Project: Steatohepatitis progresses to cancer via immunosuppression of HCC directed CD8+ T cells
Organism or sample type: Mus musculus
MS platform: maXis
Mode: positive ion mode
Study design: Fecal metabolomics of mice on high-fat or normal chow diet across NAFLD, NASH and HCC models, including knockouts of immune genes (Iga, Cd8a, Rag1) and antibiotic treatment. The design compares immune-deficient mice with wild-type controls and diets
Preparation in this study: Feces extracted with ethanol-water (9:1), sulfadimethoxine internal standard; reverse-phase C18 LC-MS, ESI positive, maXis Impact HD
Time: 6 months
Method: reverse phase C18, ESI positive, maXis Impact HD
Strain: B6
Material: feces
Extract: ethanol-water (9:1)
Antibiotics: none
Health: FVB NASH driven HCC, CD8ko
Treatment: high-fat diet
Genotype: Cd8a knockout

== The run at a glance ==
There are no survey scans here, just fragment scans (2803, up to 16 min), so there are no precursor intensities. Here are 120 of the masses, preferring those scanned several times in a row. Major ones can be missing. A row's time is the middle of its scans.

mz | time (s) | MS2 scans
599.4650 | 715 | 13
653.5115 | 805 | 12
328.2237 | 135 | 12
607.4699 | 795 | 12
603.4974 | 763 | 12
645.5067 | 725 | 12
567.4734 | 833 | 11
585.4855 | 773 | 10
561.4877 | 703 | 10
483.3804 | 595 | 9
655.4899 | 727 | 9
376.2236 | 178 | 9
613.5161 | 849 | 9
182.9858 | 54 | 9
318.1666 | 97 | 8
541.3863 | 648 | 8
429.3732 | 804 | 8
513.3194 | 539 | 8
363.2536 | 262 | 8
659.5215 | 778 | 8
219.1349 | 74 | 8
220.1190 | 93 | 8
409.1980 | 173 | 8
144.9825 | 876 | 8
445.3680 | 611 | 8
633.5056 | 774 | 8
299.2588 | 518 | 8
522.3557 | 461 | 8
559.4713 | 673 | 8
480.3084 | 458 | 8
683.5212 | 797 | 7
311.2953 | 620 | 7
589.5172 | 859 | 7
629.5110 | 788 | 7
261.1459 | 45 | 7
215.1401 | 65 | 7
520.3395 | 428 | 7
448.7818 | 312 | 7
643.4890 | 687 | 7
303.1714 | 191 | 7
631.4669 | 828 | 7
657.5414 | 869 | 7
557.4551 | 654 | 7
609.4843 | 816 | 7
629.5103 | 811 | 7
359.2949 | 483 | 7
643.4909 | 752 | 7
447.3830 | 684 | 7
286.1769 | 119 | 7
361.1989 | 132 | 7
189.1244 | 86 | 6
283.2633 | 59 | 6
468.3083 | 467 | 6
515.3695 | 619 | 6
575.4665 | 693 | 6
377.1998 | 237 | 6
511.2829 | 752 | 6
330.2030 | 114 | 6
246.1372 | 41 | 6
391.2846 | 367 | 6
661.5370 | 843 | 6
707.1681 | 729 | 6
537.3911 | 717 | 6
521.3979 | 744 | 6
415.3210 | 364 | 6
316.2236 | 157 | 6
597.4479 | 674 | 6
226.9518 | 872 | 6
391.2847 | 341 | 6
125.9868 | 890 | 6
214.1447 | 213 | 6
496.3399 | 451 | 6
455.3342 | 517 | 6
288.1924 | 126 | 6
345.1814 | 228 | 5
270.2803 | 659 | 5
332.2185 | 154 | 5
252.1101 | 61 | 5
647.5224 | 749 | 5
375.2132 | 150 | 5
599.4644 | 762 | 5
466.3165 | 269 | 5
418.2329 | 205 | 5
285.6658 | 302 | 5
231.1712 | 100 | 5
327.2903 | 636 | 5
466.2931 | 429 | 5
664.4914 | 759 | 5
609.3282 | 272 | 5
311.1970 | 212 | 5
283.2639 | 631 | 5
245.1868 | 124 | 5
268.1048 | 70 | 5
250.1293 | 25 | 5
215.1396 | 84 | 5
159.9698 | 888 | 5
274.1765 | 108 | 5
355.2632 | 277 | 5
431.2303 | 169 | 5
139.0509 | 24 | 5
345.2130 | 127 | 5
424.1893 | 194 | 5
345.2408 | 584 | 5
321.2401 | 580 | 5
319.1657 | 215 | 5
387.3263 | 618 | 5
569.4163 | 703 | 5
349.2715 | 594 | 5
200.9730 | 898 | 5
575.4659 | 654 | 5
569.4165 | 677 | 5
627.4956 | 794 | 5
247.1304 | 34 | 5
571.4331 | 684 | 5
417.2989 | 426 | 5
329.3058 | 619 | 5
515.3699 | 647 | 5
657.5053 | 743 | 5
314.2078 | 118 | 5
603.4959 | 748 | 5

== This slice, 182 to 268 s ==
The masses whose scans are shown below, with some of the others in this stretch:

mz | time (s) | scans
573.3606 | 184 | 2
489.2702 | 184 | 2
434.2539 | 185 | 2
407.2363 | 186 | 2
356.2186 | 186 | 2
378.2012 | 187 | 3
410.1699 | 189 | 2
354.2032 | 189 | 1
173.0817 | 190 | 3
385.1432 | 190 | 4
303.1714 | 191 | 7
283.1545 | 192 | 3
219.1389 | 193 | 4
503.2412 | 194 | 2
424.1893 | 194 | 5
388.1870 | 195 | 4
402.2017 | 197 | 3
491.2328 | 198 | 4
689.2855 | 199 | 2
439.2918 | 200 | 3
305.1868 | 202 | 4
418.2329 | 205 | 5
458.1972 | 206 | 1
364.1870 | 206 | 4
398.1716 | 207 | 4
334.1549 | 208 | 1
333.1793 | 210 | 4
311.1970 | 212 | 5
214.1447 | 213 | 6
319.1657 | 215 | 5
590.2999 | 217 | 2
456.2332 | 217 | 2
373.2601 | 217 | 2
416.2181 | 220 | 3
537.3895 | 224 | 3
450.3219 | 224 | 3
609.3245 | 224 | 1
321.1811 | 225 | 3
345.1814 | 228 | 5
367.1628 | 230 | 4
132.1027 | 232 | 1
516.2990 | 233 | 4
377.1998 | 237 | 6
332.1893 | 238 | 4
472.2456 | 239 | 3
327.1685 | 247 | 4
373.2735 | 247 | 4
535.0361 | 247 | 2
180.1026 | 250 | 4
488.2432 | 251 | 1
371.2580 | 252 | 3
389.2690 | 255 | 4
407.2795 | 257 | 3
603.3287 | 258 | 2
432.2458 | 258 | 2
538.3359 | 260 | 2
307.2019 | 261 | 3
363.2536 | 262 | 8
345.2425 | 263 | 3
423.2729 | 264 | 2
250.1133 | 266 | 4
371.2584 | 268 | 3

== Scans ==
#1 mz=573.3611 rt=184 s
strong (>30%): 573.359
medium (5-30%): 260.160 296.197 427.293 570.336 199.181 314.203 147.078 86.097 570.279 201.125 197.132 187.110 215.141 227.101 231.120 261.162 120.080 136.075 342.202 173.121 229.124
Low-mass fragments fit 86.097 C5H12N+. Possible markers: 86.097 (leucine or isoleucine immonium).

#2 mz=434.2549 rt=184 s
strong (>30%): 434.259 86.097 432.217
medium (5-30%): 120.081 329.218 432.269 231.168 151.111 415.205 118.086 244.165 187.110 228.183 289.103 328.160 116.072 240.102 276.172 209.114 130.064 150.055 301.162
Low-mass fragments fit 118.086 C5H12NO2+, 116.072 C5H10NO2+, 86.097 C5H12N+. Possible markers: 86.097 (leucine or isoleucine immonium).

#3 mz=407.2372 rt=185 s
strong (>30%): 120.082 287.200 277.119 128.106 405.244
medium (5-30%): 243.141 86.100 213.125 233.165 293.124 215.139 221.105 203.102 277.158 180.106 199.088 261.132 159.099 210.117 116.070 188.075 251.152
Low-mass fragments fit 120.082 C8H10N+, 116.070 C5H10NO2+. Possible markers: 120.082 (phenylalanine immonium).

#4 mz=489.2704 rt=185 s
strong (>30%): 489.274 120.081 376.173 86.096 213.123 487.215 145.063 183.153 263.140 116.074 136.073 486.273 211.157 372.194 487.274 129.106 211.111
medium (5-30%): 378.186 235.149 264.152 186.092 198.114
Ion formula probably C23H38N4NaO6+. This ion alone may not settle the call.

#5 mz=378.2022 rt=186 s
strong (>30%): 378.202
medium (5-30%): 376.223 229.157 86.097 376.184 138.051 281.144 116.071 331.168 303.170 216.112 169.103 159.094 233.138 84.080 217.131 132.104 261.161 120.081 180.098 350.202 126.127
Precursor loses C2H5NO2 to 303.170. Ion formula probably C17H29N3NaO5+. This ion alone may not settle the call.

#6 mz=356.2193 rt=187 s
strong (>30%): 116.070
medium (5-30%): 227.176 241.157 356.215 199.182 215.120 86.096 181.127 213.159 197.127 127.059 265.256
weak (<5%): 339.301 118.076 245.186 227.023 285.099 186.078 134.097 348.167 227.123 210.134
Precursor loses C5H7NO3 to 227.176. Likely formula C17H29N3O5 ([M+H]+, ion C17H30N3O5+). A better scan would help confirm this.
Structure candidates for C17H29N3O5 [M+H]+, most likely first:
- CCCNC1OC1C(=O)NC(C(=O)N1CCCC1C(=O)O)C(C)CC (11%)
- CCCNC(=O)C1OC1NC(C(=O)N1CCCC1C(=O)O)C(C)CC (4%)
- not listed (85%)

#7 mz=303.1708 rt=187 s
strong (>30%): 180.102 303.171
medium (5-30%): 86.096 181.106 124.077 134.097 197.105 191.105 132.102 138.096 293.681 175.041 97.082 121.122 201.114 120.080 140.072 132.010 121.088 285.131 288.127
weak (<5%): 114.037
Assigned ions: 180.102 C10H14NO2+, 124.077 C7H10NO+, 86.096 C5H12N+. Ion formula probably C17H23N2O3+.

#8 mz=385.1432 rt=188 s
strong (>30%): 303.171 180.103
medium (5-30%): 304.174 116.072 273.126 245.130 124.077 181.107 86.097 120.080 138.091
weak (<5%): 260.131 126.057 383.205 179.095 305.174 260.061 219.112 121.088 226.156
Low-mass fragments fit 116.072 C5H10NO2+, 86.097 C5H12N+. Formula candidates: C17H25N2O6S+, score 0.14.

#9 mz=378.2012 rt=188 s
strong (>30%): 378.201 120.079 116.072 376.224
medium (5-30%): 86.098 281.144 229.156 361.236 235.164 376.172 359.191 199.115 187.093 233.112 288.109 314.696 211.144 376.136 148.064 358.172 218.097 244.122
Appears at about the same time as scan 6, and the two masses fit one molecule, C17H29N3O5, as [M+H]+ there and [M+Na]+ here. So this ion is probably C17H29N3NaO5+.

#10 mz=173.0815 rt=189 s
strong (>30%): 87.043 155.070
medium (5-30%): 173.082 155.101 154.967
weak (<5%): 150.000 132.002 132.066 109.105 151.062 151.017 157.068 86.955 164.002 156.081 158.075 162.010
Possibly a dimer of the ion at 87.043. Formula candidates: C8H13O4+, score 0.86. Top candidate: [M+H]+ of C8H12O4. If C8H13O4+: peaks explained: 155.070 C8H11O3+, 87.043 C4H7O2+.

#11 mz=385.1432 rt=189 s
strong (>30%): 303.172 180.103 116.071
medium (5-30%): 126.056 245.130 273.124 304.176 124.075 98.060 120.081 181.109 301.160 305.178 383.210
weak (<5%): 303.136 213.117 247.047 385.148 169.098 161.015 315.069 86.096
Low-mass fragments fit 120.081 C8H10N+, 116.071 C5H10NO2+.

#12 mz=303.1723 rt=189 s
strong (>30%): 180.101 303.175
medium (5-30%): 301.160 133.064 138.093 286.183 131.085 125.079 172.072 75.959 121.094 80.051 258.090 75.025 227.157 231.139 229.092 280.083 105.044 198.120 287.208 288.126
Likely formula C17H22N2O3 ([M+H]+, ion C17H23N2O3+). A better scan would help confirm this.

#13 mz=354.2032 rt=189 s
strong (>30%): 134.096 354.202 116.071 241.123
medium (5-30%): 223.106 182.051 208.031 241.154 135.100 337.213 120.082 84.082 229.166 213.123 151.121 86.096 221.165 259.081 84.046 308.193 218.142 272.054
Likely formula C17H27N3O5 ([M+H]+, ion C17H28N3O5+). Class: Carboxylic acids and derivatives. A better scan would help confirm this.
Structure candidates for C17H27N3O5 [M+H]+, most likely first:
- CCC(C)C(NC(=O)C1CCCN1C=O)C(=O)N1CCCC1C(=O)O (in silico) (10%)
- CC(C)CC(NC(=O)C1CCCN1C=O)C(=O)N1CCCC1C(=O)O (in silico) (5%)
- not listed (85%)

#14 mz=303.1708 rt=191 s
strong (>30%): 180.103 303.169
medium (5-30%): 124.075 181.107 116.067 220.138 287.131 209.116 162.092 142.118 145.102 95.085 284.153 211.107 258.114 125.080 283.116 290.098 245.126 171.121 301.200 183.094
Assigned product ions: 180.103 C10H14NO2+, 124.075 C7H10NO+. Ion formula probably C17H23N2O3+.

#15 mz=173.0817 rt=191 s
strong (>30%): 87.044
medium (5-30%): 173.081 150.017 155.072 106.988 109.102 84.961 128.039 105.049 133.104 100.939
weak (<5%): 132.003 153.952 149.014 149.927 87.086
Precursor loses H2O to 155.072. Ion formula probably C8H13O4+.

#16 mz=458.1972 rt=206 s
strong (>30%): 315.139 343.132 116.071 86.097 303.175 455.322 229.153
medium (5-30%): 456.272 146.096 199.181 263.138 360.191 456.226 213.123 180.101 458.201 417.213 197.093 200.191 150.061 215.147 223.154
Low-mass fragments fit 116.071 C5H10NO2+, 86.097 C5H12N+. Possible markers: 86.097 (leucine or isoleucine immonium).

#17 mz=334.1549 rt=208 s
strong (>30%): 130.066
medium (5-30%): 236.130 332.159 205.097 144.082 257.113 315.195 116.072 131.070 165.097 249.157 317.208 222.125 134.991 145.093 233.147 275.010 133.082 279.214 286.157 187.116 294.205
Low-mass fragments fit 144.082 C10H10N+, 130.066 C9H8N+, 116.072 C5H10NO2+. Possible markers: 130.066 (indole methylene).

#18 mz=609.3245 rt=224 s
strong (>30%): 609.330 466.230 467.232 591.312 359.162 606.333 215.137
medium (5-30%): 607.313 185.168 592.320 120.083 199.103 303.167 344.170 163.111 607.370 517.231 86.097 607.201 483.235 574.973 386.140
Precursor loses H2O to 591.312. Likely formula C33H44N4O7 ([M+H]+, ion C33H45N4O7+). Class: Tetrapyrroles and derivatives. A better scan would help confirm this.

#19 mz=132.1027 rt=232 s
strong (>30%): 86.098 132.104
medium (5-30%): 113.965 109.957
Likely formula C6H13NO2 ([M+H]+, ion C6H14NO2+).

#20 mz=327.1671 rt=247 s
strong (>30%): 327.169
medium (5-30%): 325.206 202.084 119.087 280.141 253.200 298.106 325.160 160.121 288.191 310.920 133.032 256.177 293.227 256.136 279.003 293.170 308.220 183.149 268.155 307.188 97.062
Ion formula probably C17H24N2NaO3+. This ion alone may not settle the call.

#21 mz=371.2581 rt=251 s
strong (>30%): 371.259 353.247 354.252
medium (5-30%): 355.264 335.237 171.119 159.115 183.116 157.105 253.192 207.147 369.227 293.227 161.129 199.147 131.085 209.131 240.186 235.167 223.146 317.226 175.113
Fragments: 353.247 C24H33O2+, 335.237 C24H31O+, 183.116 C14H15+, 171.119 C13H15+. The ion is C24H35O3+.

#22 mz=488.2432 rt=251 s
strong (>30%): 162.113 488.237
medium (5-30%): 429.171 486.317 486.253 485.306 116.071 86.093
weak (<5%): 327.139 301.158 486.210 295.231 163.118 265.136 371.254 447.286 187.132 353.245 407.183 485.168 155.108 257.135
Precursor loses C3H9N to 429.171. Low-mass fragments fit 116.071 C5H10NO2+.

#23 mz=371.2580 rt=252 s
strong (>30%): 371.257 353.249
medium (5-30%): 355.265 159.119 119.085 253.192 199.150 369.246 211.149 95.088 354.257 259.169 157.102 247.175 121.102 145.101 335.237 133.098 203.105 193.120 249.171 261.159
Assigned product ions: 353.249 C24H33O2+, 199.150 C15H19+, 159.119 C12H15+, 119.085 C9H11+. The ion is C24H35O3+. May be an in-source fragment.

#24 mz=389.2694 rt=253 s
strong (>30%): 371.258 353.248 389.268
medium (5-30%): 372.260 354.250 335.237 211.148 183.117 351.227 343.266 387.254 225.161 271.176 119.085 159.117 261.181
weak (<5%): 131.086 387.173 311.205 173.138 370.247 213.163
The ion is C24H37O4+. Class: Steroids and steroid derivatives.

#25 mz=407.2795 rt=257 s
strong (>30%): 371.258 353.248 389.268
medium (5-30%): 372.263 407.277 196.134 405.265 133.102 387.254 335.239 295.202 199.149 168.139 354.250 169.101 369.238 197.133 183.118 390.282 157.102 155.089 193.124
Fragment formulas: 389.268 C24H37O4+, 371.258 C24H35O3+, 353.248 C24H33O2+. The ion is C24H39O5+. Class: Steroids and steroid derivatives.

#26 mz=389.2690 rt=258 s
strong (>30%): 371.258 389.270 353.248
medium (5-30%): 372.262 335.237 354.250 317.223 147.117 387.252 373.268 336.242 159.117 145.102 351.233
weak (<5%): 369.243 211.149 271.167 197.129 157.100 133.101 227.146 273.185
Assigned product ions: 371.258 C24H35O3+, 353.248 C24H33O2+, 335.237 C24H31O+. The ion is C24H37O4+.

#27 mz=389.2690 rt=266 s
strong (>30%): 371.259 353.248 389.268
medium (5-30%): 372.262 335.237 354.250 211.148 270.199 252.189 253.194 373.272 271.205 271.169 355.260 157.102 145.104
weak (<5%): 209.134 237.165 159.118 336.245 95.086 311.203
Assigned ions: 371.259 C24H35O3+, 353.248 C24H33O2+, 335.237 C24H31O+. The ion is C24H37O4+. Class: Steroids and steroid derivatives.
Structure candidates, most likely first:
- 3beta-Hydroxy-11-oxo-5beta-chol-8-en-24-oic Acid, CC(CCC(=O)O)C1CCC2C3=C(C(=O)CC21C)C1(C)CCC(O)CC1CC3 as [M+H]+ (4%)
- 3,12-Diketocholanic acid, CC(CCC(=O)O)C1CCC2C3CCC4CC(=O)CCC4(C)C3CC(=O)C12C as [M+H]+ (4%)
- 3beta,7alpha,12alpha-Trihydroxychol-5-en-24-oic Acid, CC(CCC(=O)O)C1CCC2C3C(O)C=C4CC(O)CCC4(C)C3CC(O)C12C as [M+H-H2O]+ (3%)
- not listed (89%)

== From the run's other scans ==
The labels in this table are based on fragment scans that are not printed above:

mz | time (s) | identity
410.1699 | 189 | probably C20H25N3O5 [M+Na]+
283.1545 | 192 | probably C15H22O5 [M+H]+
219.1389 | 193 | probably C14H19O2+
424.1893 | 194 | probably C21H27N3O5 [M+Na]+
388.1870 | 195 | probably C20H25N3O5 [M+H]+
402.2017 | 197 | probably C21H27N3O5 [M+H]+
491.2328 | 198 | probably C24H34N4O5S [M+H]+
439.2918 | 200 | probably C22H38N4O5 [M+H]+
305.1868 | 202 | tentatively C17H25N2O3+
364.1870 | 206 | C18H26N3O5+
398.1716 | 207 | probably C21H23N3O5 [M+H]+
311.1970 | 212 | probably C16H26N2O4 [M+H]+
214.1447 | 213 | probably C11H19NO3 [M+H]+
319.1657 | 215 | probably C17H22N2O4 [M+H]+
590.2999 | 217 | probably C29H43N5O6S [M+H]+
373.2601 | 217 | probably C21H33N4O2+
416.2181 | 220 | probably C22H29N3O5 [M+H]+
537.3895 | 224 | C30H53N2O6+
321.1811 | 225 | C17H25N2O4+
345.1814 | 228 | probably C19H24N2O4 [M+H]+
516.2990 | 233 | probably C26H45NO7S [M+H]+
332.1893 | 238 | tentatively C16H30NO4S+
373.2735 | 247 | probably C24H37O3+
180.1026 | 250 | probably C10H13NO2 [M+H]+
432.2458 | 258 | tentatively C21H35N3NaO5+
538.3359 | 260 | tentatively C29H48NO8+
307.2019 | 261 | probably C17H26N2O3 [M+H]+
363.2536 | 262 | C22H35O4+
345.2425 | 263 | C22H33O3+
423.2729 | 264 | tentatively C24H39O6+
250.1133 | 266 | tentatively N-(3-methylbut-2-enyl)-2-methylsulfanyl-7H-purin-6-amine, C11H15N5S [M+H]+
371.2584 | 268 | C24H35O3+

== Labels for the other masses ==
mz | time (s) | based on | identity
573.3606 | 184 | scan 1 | no label
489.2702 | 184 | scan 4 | tentatively C23H38N4NaO6+
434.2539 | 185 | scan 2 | no label
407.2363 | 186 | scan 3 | no label
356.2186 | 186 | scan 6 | probably C17H29N3O5 [M+H]+
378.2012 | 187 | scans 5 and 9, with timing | probably [M+Na]+ of the molecule that gives 356.2186 (C17H29N3O5)
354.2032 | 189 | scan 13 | probably C17H27N3O5 [M+H]+
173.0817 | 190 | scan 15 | tentatively C8H13O4+
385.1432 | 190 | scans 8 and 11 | no label
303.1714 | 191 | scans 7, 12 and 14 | probably C17H22N2O3 [M+H]+
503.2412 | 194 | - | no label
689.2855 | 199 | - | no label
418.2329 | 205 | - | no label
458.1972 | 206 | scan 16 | no label
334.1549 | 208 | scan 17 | no label
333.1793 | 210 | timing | probably [M+Na]+ of the molecule that gives 311.1970 (C16H26N2O4)
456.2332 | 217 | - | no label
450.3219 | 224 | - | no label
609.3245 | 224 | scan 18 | probably C33H44N4O7 [M+H]+
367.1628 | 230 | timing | probably [M+Na]+ of the molecule that gives 345.1814 (C19H24N2O4)
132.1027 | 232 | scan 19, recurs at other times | probably C6H13NO2 [M+H]+ (perhaps background, or a peak's tail)
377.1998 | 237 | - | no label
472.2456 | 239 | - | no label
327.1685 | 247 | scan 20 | tentatively C17H24N2NaO3+
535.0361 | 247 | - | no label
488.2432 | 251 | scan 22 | no label
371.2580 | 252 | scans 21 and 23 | C24H35O3+
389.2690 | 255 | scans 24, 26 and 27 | C24H37O4+
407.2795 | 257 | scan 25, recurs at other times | C24H39O5+ (perhaps background, or a peak's tail)
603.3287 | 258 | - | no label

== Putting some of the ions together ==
- At 186 s, 2 masses probably come from one molecule, C17H29N3O5: 356.2186 [M+H]+ and 378.2012 [M+Na]+.
- At 212 s, 2 masses probably come from one molecule, C16H26N2O4: 311.1970 [M+H]+ and 333.1793 [M+Na]+.
- At 228 s, 2 masses probably come from one molecule, C19H24N2O4: 345.1814 [M+H]+ and 367.1628 [M+Na]+.